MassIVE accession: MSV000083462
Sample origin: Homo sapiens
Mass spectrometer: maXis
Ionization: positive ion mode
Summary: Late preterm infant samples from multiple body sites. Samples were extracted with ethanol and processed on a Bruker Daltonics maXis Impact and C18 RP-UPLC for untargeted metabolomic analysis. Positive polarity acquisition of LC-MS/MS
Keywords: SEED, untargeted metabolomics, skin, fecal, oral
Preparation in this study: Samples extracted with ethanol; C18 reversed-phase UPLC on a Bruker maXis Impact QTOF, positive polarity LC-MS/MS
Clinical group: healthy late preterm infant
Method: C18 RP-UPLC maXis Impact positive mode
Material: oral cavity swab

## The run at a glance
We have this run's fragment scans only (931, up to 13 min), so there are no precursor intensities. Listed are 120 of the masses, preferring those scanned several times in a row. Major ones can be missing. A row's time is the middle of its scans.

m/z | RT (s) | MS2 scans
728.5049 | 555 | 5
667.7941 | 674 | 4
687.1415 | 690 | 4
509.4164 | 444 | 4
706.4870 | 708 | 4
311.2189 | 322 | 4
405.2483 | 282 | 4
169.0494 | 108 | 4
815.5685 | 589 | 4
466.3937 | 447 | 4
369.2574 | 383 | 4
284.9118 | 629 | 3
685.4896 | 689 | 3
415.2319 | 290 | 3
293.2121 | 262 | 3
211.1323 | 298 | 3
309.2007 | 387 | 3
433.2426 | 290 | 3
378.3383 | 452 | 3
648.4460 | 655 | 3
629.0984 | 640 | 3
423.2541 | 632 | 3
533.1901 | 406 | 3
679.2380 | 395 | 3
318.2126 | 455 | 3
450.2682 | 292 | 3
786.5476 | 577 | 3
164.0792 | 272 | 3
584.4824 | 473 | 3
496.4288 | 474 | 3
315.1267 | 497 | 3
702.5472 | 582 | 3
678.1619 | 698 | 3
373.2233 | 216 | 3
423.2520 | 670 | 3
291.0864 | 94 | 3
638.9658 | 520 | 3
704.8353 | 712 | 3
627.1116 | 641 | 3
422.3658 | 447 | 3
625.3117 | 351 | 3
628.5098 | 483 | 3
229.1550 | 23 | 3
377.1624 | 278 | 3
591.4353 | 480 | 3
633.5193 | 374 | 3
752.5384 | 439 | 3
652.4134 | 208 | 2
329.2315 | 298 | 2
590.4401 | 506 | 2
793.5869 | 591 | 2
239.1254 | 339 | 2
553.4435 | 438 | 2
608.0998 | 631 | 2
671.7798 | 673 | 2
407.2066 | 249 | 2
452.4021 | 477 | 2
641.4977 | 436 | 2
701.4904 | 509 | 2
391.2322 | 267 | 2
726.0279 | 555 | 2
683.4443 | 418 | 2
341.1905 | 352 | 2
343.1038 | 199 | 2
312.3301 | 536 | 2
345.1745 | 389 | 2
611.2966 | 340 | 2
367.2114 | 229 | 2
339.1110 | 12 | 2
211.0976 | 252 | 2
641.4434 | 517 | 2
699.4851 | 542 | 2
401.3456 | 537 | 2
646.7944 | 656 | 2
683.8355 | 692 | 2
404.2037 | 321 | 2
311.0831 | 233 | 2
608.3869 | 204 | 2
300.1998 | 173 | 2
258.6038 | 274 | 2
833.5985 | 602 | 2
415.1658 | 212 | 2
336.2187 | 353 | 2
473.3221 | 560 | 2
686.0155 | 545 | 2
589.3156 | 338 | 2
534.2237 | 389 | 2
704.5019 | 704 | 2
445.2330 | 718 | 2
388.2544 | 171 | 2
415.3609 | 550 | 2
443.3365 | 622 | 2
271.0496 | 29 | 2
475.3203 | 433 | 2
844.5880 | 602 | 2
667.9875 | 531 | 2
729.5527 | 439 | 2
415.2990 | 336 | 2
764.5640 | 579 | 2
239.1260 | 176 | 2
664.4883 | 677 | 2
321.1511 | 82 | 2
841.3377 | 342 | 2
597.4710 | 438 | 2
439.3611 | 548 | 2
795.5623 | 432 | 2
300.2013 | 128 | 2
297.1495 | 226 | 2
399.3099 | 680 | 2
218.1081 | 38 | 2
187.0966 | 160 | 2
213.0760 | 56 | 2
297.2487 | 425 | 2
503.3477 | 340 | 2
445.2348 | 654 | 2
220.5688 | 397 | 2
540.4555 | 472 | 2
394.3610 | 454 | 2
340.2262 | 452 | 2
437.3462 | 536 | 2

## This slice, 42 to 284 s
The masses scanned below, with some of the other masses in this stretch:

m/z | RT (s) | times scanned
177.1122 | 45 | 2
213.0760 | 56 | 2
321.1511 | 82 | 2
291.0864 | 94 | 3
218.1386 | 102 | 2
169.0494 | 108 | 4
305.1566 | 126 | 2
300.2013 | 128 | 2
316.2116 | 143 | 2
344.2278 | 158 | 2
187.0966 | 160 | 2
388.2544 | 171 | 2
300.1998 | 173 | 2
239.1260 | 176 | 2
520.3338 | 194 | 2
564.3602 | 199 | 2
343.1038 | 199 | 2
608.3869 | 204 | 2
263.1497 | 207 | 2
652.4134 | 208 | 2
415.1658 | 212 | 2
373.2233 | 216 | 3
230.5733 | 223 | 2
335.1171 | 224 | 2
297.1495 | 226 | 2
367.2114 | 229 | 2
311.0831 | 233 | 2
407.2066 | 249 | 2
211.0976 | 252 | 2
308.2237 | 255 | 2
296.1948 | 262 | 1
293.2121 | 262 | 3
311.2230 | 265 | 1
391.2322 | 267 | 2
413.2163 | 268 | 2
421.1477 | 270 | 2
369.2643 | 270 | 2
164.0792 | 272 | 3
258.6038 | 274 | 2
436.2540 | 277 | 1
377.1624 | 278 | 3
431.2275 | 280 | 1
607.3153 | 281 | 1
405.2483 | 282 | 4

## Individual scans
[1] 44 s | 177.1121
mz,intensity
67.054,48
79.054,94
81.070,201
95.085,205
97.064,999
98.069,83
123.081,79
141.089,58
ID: Ion C8H17O4+, likely [M+H]+ of C8H16O4; structure open. Confidence 0.97.
Structure candidates for C8H16O4 [M+H]+, most likely first: CC(O)C1(O)CCC(O)OC1C (in silico) (14%) | 2,4,6-trimethyloxane-3,4,5-triol, CC1OC(C)C(O)C(C)(O)C1O (10%) | none of these (76%)
Peaks: m/z 67.054 C5H7+ | m/z 79.054 C6H7+ | m/z 81.070 C6H9+ | m/z 95.085 C7H11+ | m/z 97.064 C6H9O+ | m/z 123.081 C8H11O+ (3 H2O lost) | m/z 141.089 C8H13O2+ (2 H2O lost)

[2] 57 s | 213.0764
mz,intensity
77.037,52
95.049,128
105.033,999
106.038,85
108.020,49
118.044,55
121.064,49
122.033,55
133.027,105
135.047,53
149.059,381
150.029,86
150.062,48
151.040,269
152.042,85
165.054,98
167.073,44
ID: Ion C10H13O5+, likely [M+H]+ of C10H12O5; structure open. Confidence 0.92.
Peaks: m/z 77.037 C6H5+ | m/z 95.049 C6H7O+ | m/z 105.033 C7H5O+ | m/z 121.064 C8H9O+ (C2H4O4 lost) | m/z 133.027 C8H5O2+ | m/z 149.059 C9H9O2+ (CH2O2 + H2O lost) | m/z 151.040 C8H7O3+ (C2H6O2 lost) | m/z 165.054 C9H9O3+ (CH4O2 lost)

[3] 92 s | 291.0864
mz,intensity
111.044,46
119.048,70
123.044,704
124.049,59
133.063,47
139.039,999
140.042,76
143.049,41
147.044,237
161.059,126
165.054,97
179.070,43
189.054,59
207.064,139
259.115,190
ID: epicatechin, C15H14O6, [M+H]+, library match (level 2). SMILES Oc1cc(O)c2c(c1)OC(c1ccc(O)c(O)c1)C(O)C2 Ambiguous: 3`,4,4`,5,7-Pentahydroxyflavan (Oc1cc(O)c2c(c1)OC(c1ccc(O)c(O)c1)CC2O) fits too.
Peaks: m/z 111.044 C6H7O2+ | m/z 119.048 C8H7O+ | m/z 123.044 C7H7O2+ | m/z 133.063 C9H9O+ | m/z 139.039 C7H7O3+ | m/z 143.049 C10H7O+ | m/z 147.044 C9H7O2+ | m/z 161.059 C10H9O2+ | m/z 165.054 C9H9O3+ | m/z 179.070 C10H11O3+ | m/z 189.054 C11H9O3+ | m/z 207.064 C11H11O4+ (C4H4O2 lost)

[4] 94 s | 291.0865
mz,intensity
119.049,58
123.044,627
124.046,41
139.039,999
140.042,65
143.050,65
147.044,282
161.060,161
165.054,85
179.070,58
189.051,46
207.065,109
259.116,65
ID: [M+H]+ of epicatechin (C15H14O6); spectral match. Oc1cc(O)c2c(c1)OC(c1ccc(O)c(O)c1)C(O)C2 Alternative with the same formula: 3`,4,4`,5,7-Pentahydroxyflavan (Oc1cc(O)c2c(c1)OC(c1ccc(O)c(O)c1)CC2O).
Peaks: m/z 119.049 C8H7O+ | m/z 123.044 C7H7O2+ | m/z 139.039 C7H7O3+ | m/z 143.050 C10H7O+ | m/z 147.044 C9H7O2+ | m/z 161.060 C10H9O2+ | m/z 165.054 C9H9O3+ | m/z 179.070 C10H11O3+ | m/z 207.065 C11H11O4+ (C4H4O2 lost)

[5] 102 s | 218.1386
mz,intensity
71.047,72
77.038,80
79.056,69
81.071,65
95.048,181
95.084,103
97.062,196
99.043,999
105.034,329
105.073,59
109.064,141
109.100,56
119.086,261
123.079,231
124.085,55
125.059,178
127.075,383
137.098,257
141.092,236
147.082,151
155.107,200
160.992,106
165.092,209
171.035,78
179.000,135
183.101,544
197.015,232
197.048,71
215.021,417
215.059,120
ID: Ion C10H20NO4+, likely [M+NH4]+ of C10H16O4; structure open. Confidence 0.95.
Peaks: m/z 77.038 C6H5+ | m/z 79.056 C6H7+ | m/z 81.071 C6H9+ | m/z 95.048 C6H7O+ | m/z 95.084 C7H11+ | m/z 99.043 C5H7O2+ | m/z 105.034 C7H5O+ | m/z 109.064 C7H9O+ | m/z 109.100 C8H13+ | m/z 119.086 C9H11+ | m/z 123.079 C8H11O+ | m/z 125.059 C7H9O2+ | m/z 127.075 C7H11O2+ (C3H9NO2 lost) | m/z 137.098 C9H13O+ | m/z 141.092 C8H13O2+ (C2H7NO2 lost) | m/z 147.082 C10H11O+ | m/z 155.107 C9H15O2+ (CH5NO2 lost) | m/z 165.092 C10H13O2+ (2 H2O + NH3 lost) | m/z 183.101 C10H15O3+ (H2O + NH3 lost)

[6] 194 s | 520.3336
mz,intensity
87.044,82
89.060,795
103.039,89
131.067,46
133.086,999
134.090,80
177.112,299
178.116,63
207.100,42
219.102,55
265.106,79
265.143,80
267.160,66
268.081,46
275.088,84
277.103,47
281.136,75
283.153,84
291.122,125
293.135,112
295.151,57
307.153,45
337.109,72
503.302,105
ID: Tentative: undecaethylene glycol (C22H46O12, [M+NH4]+), OCCOCCOCCOCCOCCOCCOCCOCCOCCOCCOCCO, or a close isomer.
Peaks: m/z 87.044 C4H7O2+ | m/z 89.060 C4H9O2+ | m/z 133.086 C6H13O3+ | m/z 177.112 C8H17O4+ | m/z 503.302 C22H47O12+ (NH3 lost)

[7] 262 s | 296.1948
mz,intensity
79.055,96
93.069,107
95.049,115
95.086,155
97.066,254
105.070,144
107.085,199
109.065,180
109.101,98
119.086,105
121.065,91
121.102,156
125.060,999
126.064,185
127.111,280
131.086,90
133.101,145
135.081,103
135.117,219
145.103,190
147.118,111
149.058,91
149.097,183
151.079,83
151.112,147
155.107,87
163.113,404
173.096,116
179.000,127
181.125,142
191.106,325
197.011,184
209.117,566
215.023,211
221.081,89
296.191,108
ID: Ion formula probably C17H27O4+. What was isolated is the M+1 isotope of that ion. Confidence 0.51.

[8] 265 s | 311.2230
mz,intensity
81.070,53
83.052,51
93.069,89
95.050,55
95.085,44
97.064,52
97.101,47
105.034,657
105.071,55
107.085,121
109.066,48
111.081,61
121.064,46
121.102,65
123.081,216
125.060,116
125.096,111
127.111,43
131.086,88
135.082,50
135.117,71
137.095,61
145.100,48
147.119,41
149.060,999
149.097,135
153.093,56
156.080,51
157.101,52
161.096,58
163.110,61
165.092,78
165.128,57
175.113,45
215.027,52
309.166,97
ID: Ion formula probably C18H31O4+. Confidence 0.72.
Peaks: m/z 81.070 C6H9+ | m/z 93.069 C7H9+ | m/z 95.050 C6H7O+ | m/z 95.085 C7H11+ | m/z 97.064 C6H9O+ | m/z 97.101 C7H13+ | m/z 105.034 C7H5O+ | m/z 105.071 C8H9+ | m/z 107.085 C8H11+ | m/z 109.066 C7H9O+ | m/z 111.081 C7H11O+ | m/z 121.064 C8H9O+ | m/z 121.102 C9H13+ | m/z 123.081 C8H11O+ | m/z 125.060 C7H9O2+ | m/z 125.096 C8H13O+ | m/z 127.111 C8H15O+ | m/z 131.086 C10H11+ | m/z 135.082 C9H11O+ | m/z 135.117 C10H15+ | m/z 137.095 C9H13O+ | m/z 145.100 C11H13+ | m/z 149.060 C9H9O2+ | m/z 149.097 C10H13O+ | m/z 153.093 C9H13O2+ | m/z 157.101 C12H13+ | m/z 161.096 C11H13O+ | m/z 163.110 C11H15O+ | m/z 165.092 C10H13O2+ | m/z 165.128 C11H17O+

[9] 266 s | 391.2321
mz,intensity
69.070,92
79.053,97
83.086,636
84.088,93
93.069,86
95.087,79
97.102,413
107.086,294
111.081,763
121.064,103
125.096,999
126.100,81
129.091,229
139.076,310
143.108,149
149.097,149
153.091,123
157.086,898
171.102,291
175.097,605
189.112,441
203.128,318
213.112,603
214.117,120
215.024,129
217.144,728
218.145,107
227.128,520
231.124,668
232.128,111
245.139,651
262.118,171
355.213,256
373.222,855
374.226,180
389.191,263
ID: Ion formula probably C19H35O8+.
Peaks: m/z 69.070 C5H9+ | m/z 79.053 C6H7+ | m/z 83.086 C6H11+ | m/z 93.069 C7H9+ | m/z 95.087 C7H11+ | m/z 97.102 C7H13+ | m/z 107.086 C8H11+ | m/z 111.081 C7H11O+ | m/z 121.064 C8H9O+ | m/z 125.096 C8H13O+ | m/z 129.091 C7H13O2+ | m/z 139.076 C8H11O2+ | m/z 143.108 C8H15O2+ | m/z 149.097 C10H13O+ | m/z 153.091 C9H13O2+ | m/z 157.086 C8H13O3+ | m/z 171.102 C9H15O3+ | m/z 175.097 C8H15O4+ | m/z 189.112 C9H17O4+ | m/z 203.128 C10H19O4+ | m/z 213.112 C11H17O4+ | m/z 217.144 C11H21O4+ | m/z 227.128 C12H19O4+ | m/z 231.124 C11H19O5+ | m/z 245.139 C12H21O5+ | m/z 355.213 C19H31O6+ (2 H2O lost) | m/z 373.222 C19H33O7+ (H2O lost)

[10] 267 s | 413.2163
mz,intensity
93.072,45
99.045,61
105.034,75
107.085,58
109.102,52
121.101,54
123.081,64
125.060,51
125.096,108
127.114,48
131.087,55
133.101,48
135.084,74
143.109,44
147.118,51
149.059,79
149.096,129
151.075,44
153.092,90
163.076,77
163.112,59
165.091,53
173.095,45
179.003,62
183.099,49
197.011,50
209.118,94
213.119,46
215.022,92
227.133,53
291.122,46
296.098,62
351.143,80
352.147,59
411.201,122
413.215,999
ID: Tentatively latrunculin B, CC1=CC(=O)OC2CC(CCC(C)C=CCC1)OC(O)(C1CSC(=O)N1)C2 or a related isomer (C20H29NO5S, [M+NH4]+). A better scan would help confirm this. Confidence 0.68.
Structure candidates for C20H29NO5S [M+NH4]+, most likely first: latrunculin B, CC1=CC(=O)OC2CC(CCC(C)C=CCC1)OC(O)(C1CSC(=O)N1)C2 (30%) | COC1(C2CSC(=O)N2)CC2CC(CCCC=CCCC(C)=CC(=O)O2)O1 (3%) | CC1(C)C=CCCC=CC(=O)OC2CC(CC1)OC(O)(C1CSC(=O)N1)C2 (3%) | none of these (64%)
Peaks: m/z 93.072 C7H9+ | m/z 99.045 C5H7O2+ | m/z 105.034 C7H5O+ | m/z 107.085 C8H11+ | m/z 109.102 C8H13+ | m/z 121.101 C9H13+ | m/z 123.081 C8H11O+ | m/z 125.060 C7H9O2+ | m/z 125.096 C8H13O+ | m/z 131.087 C10H11+ | m/z 133.101 C10H13+ | m/z 135.084 C6H15OS+ | m/z 147.118 C11H15+ | m/z 149.059 C9H9O2+ | m/z 149.096 C10H13O+ | m/z 151.075 C9H11O2+ | m/z 153.092 C9H13O2+ | m/z 163.076 C10H11O2+ | m/z 163.112 C11H15O+ | m/z 165.091 C10H13O2+ | m/z 173.095 C12H13O+ | m/z 183.099 C5H15N2O5+ | m/z 209.118 C12H17O3+ | m/z 291.122 C16H19O5+ | m/z 413.215 C20H33N2O5S+ precursor

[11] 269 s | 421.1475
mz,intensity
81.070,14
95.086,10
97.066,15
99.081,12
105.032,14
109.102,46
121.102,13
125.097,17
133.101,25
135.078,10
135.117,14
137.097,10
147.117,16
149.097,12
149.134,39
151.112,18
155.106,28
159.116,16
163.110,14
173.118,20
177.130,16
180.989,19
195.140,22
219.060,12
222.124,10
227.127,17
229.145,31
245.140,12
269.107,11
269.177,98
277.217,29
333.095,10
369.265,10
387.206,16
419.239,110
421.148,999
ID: Ion formula probably C19H26NaO9+. A better scan would help confirm this. Confidence 0.74.
Peaks: m/z 81.070 C6H9+ | m/z 95.086 C7H11+ | m/z 97.066 C6H9O+ | m/z 99.081 C6H11O+ | m/z 109.102 C8H13+ | m/z 121.102 C9H13+ | m/z 125.097 C8H13O+ | m/z 135.078 C7H12NaO+ | m/z 135.117 C10H15+ | m/z 137.097 C9H13O+ | m/z 147.117 C11H15+ | m/z 149.097 C10H13O+ | m/z 149.134 C11H17+ | m/z 151.112 C10H15O+ | m/z 155.106 C9H15O2+ | m/z 173.118 C9H17O3+ | m/z 195.140 C12H19O2+ | m/z 229.145 C12H21O4+ | m/z 245.140 C12H21O5+ | m/z 269.177 C15H25O4+ | m/z 421.148 C19H26NaO9+ precursor

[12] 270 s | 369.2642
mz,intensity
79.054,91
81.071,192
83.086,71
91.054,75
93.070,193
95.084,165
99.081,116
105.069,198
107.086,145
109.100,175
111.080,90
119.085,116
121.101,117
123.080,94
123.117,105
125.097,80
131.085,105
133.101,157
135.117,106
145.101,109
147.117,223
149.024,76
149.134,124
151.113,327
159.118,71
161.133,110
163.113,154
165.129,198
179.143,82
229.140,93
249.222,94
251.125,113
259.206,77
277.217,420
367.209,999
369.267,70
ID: Ion C21H37O5+, likely [M+H]+ of C21H36O5; structure open. Confidence 0.80.
Peaks: m/z 79.054 C6H7+ | m/z 81.071 C6H9+ | m/z 83.086 C6H11+ | m/z 91.054 C7H7+ | m/z 93.070 C7H9+ | m/z 95.084 C7H11+ | m/z 99.081 C6H11O+ | m/z 105.069 C8H9+ | m/z 107.086 C8H11+ | m/z 109.100 C8H13+ | m/z 111.080 C7H11O+ | m/z 119.085 C9H11+ | m/z 121.101 C9H13+ | m/z 123.080 C8H11O+ | m/z 123.117 C9H15+ | m/z 125.097 C8H13O+ | m/z 131.085 C10H11+ | m/z 133.101 C10H13+ | m/z 135.117 C10H15+ | m/z 145.101 C11H13+ | m/z 147.117 C11H15+ | m/z 149.024 C8H5O3+ | m/z 149.134 C11H17+ | m/z 151.113 C10H15O+ | m/z 159.118 C12H15+ | m/z 161.133 C12H17+ | m/z 163.113 C11H15O+ | m/z 165.129 C11H17O+ | m/z 179.143 C12H19O+ | m/z 249.222 C17H29O+ | m/z 259.206 C18H27O+ | m/z 277.217 C18H29O2+ (C3H8O3 lost) | m/z 369.267 C21H37O5+ precursor

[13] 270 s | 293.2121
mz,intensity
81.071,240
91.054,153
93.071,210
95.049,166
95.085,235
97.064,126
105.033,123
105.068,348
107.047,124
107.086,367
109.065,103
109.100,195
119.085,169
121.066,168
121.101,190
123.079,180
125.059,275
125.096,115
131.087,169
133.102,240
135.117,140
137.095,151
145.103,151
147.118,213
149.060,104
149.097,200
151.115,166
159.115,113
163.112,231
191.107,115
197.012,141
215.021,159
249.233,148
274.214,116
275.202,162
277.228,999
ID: Composition C18H29O3+; not identified further. A better scan would help confirm this. Confidence 0.97.
Peaks: m/z 81.071 C6H9+ | m/z 91.054 C7H7+ | m/z 93.071 C7H9+ | m/z 95.049 C6H7O+ | m/z 95.085 C7H11+ | m/z 97.064 C6H9O+ | m/z 105.033 C7H5O+ | m/z 105.068 C8H9+ | m/z 107.047 C7H7O+ | m/z 107.086 C8H11+ | m/z 109.065 C7H9O+ | m/z 109.100 C8H13+ | m/z 119.085 C9H11+ | m/z 121.066 C8H9O+ | m/z 121.101 C9H13+ | m/z 123.079 C8H11O+ | m/z 125.059 C7H9O2+ | m/z 125.096 C8H13O+ | m/z 131.087 C10H11+ | m/z 133.102 C10H13+ | m/z 135.117 C10H15+ | m/z 137.095 C9H13O+ | m/z 145.103 C11H13+ | m/z 147.118 C11H15+ | m/z 149.060 C9H9O2+ | m/z 149.097 C10H13O+ | m/z 159.115 C12H15+ | m/z 163.112 C11H15O+ | m/z 191.107 C12H15O2+ | m/z 275.202 C18H27O2+ (H2O lost)

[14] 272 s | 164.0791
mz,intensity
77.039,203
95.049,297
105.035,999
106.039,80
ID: Composition C10H11O2+; not identified further. What was isolated is the M+1 isotope of that ion. Confidence 0.97.

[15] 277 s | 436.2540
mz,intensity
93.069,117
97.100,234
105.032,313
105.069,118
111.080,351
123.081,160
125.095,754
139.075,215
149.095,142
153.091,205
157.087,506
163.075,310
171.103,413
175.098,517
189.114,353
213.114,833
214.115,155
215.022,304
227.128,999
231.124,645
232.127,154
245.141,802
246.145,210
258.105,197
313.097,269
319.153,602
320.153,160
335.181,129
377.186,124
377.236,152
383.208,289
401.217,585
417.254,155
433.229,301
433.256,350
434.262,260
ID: Ion formula probably C20H38NO9+.
Peaks: m/z 93.069 C7H9+ | m/z 97.100 C7H13+ | m/z 105.032 C7H5O+ | m/z 105.069 C8H9+ | m/z 111.080 C7H11O+ | m/z 123.081 C8H11O+ | m/z 125.095 C8H13O+ | m/z 139.075 C8H11O2+ | m/z 149.095 C10H13O+ | m/z 153.091 C9H13O2+ | m/z 157.087 C8H13O3+ | m/z 163.075 C10H11O2+ | m/z 171.103 C9H15O3+ | m/z 175.098 C8H15O4+ | m/z 189.114 C9H17O4+ | m/z 213.114 C11H17O4+ | m/z 227.128 C12H19O4+ | m/z 231.124 C11H19O5+ | m/z 245.141 C12H21O5+ | m/z 319.153 C18H23O5+ | m/z 383.208 C20H31O7+ (2 H2O + NH3 lost) | m/z 401.217 C20H33O8+ (H2O + NH3 lost)

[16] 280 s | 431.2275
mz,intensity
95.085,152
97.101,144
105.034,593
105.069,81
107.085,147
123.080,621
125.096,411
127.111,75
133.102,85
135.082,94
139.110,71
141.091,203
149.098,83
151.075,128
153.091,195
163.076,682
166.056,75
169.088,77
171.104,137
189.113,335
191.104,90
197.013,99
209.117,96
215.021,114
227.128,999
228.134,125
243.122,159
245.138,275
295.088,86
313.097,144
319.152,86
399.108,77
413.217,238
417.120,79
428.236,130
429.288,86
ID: Ion formula probably C21H35O9+.
Peaks: m/z 95.085 C7H11+ | m/z 97.101 C7H13+ | m/z 105.034 C7H5O+ | m/z 105.069 C8H9+ | m/z 107.085 C8H11+ | m/z 123.080 C8H11O+ | m/z 125.096 C8H13O+ | m/z 127.111 C8H15O+ | m/z 133.102 C10H13+ | m/z 135.082 C9H11O+ | m/z 139.110 C9H15O+ | m/z 141.091 C8H13O2+ | m/z 151.075 C9H11O2+ | m/z 153.091 C9H13O2+ | m/z 163.076 C10H11O2+ | m/z 169.088 C9H13O3+ | m/z 189.113 C9H17O4+ | m/z 209.117 C12H17O3+ | m/z 215.021 C8H7O7+ | m/z 227.128 C12H19O4+ | m/z 243.122 C12H19O5+ | m/z 245.138 C12H21O5+ | m/z 319.152 C18H23O5+ | m/z 413.217 C21H33O8+ (H2O lost)

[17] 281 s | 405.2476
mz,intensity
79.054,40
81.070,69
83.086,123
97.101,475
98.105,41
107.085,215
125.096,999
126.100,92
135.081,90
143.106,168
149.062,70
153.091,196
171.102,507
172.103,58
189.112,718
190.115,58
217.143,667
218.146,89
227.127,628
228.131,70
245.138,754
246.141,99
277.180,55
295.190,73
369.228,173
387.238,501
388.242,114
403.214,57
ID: Ion formula probably C20H37O8+.
Peaks: m/z 79.054 C6H7+ | m/z 81.070 C6H9+ | m/z 83.086 C6H11+ | m/z 97.101 C7H13+ | m/z 107.085 C8H11+ | m/z 125.096 C8H13O+ | m/z 135.081 C9H11O+ | m/z 143.106 C8H15O2+ | m/z 149.062 C9H9O2+ | m/z 153.091 C9H13O2+ | m/z 171.102 C9H15O3+ | m/z 189.112 C9H17O4+ | m/z 217.143 C11H21O4+ | m/z 227.127 C12H19O4+ | m/z 245.138 C12H21O5+ | m/z 277.180 C17H25O3+ | m/z 295.190 C17H27O4+ | m/z 369.228 C20H33O6+ (2 H2O lost) | m/z 387.238 C20H35O7+ (H2O lost)

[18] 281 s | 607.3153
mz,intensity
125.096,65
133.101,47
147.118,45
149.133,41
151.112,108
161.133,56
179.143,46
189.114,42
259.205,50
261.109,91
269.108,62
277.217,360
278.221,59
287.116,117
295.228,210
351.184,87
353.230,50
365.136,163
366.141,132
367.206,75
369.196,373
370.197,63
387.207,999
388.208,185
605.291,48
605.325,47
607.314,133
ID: Ion C33H43N4O7+, likely [M+H]+ of C33H42N4O7; structure open. A better scan would help confirm this. Confidence 0.76.
Peaks: m/z 125.096 C8H13O+ | m/z 133.101 C10H13+ | m/z 147.118 C11H15+ | m/z 149.133 C11H17+ | m/z 151.112 C10H15O+ | m/z 161.133 C12H17+ | m/z 179.143 C12H19O+ | m/z 259.205 C18H27O+ | m/z 261.109 C10H17N2O6+ | m/z 277.217 C18H29O2+ | m/z 295.228 C18H31O3+ | m/z 367.206 C27H27O+ | m/z 607.314 C33H43N4O7+ precursor

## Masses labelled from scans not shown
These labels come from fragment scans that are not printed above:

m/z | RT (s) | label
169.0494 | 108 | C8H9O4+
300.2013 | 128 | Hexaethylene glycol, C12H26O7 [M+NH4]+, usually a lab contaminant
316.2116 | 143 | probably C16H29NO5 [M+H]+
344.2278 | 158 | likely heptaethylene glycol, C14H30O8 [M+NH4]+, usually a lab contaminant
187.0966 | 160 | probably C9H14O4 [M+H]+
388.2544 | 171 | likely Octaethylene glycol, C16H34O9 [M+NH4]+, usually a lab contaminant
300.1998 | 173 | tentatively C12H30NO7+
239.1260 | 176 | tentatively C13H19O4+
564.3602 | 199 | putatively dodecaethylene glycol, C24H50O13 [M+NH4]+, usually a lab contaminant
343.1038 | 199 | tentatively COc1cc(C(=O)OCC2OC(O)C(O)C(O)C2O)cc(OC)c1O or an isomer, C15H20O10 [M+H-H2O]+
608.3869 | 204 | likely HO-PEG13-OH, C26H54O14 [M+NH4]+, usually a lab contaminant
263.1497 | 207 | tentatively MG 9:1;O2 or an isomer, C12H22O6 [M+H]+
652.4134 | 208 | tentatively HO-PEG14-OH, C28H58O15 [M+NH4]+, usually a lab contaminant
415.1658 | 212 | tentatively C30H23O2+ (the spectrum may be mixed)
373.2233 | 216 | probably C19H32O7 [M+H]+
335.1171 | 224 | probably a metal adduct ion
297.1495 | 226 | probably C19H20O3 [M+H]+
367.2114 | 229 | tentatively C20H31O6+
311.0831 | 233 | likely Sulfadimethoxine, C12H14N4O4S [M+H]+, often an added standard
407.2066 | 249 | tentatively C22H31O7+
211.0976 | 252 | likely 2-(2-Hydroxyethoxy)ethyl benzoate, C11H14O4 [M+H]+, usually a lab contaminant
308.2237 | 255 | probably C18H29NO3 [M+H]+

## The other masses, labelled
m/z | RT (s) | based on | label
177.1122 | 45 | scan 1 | probably C8H16O4 [M+H]+
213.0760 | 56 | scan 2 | probably C10H12O5 [M+H]+
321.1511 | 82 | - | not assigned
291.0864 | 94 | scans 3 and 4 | putatively epicatechin or an isomer, C15H14O6 [M+H]+
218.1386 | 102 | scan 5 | probably C10H16O4 [M+NH4]+
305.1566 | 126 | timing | probably [M+Na]+ of the molecule that gives 300.2013 (Hexaethylene glycol), usually a lab contaminant
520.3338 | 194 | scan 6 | tentatively undecaethylene glycol or an isomer, C22H46O12 [M+NH4]+, usually a lab contaminant
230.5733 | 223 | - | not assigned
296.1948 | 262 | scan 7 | perhaps an isotope peak of C17H27O4+
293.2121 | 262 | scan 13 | probably C18H29O3+
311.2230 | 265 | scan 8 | tentatively C18H31O4+
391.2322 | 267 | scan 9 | tentatively C19H35O8+
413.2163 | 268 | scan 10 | tentatively latrunculin B or an isomer, C20H29NO5S [M+NH4]+
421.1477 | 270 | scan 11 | tentatively C19H26NaO9+
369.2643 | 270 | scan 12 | probably C21H36O5 [M+H]+
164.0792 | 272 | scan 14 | perhaps an isotope peak of C10H11O2+
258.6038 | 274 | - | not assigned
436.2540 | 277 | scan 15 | tentatively C20H38NO9+
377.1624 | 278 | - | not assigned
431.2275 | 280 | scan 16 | tentatively C21H35O9+
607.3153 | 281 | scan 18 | probably C33H42N4O7 [M+H]+
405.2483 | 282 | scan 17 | tentatively C20H37O8+

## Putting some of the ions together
- At 128 s, 2 masses probably come from one molecule, Hexaethylene glycol (C12H26O7), usually a lab contaminant: 300.2013 [M+NH4]+ and 305.1566 [M+Na]+.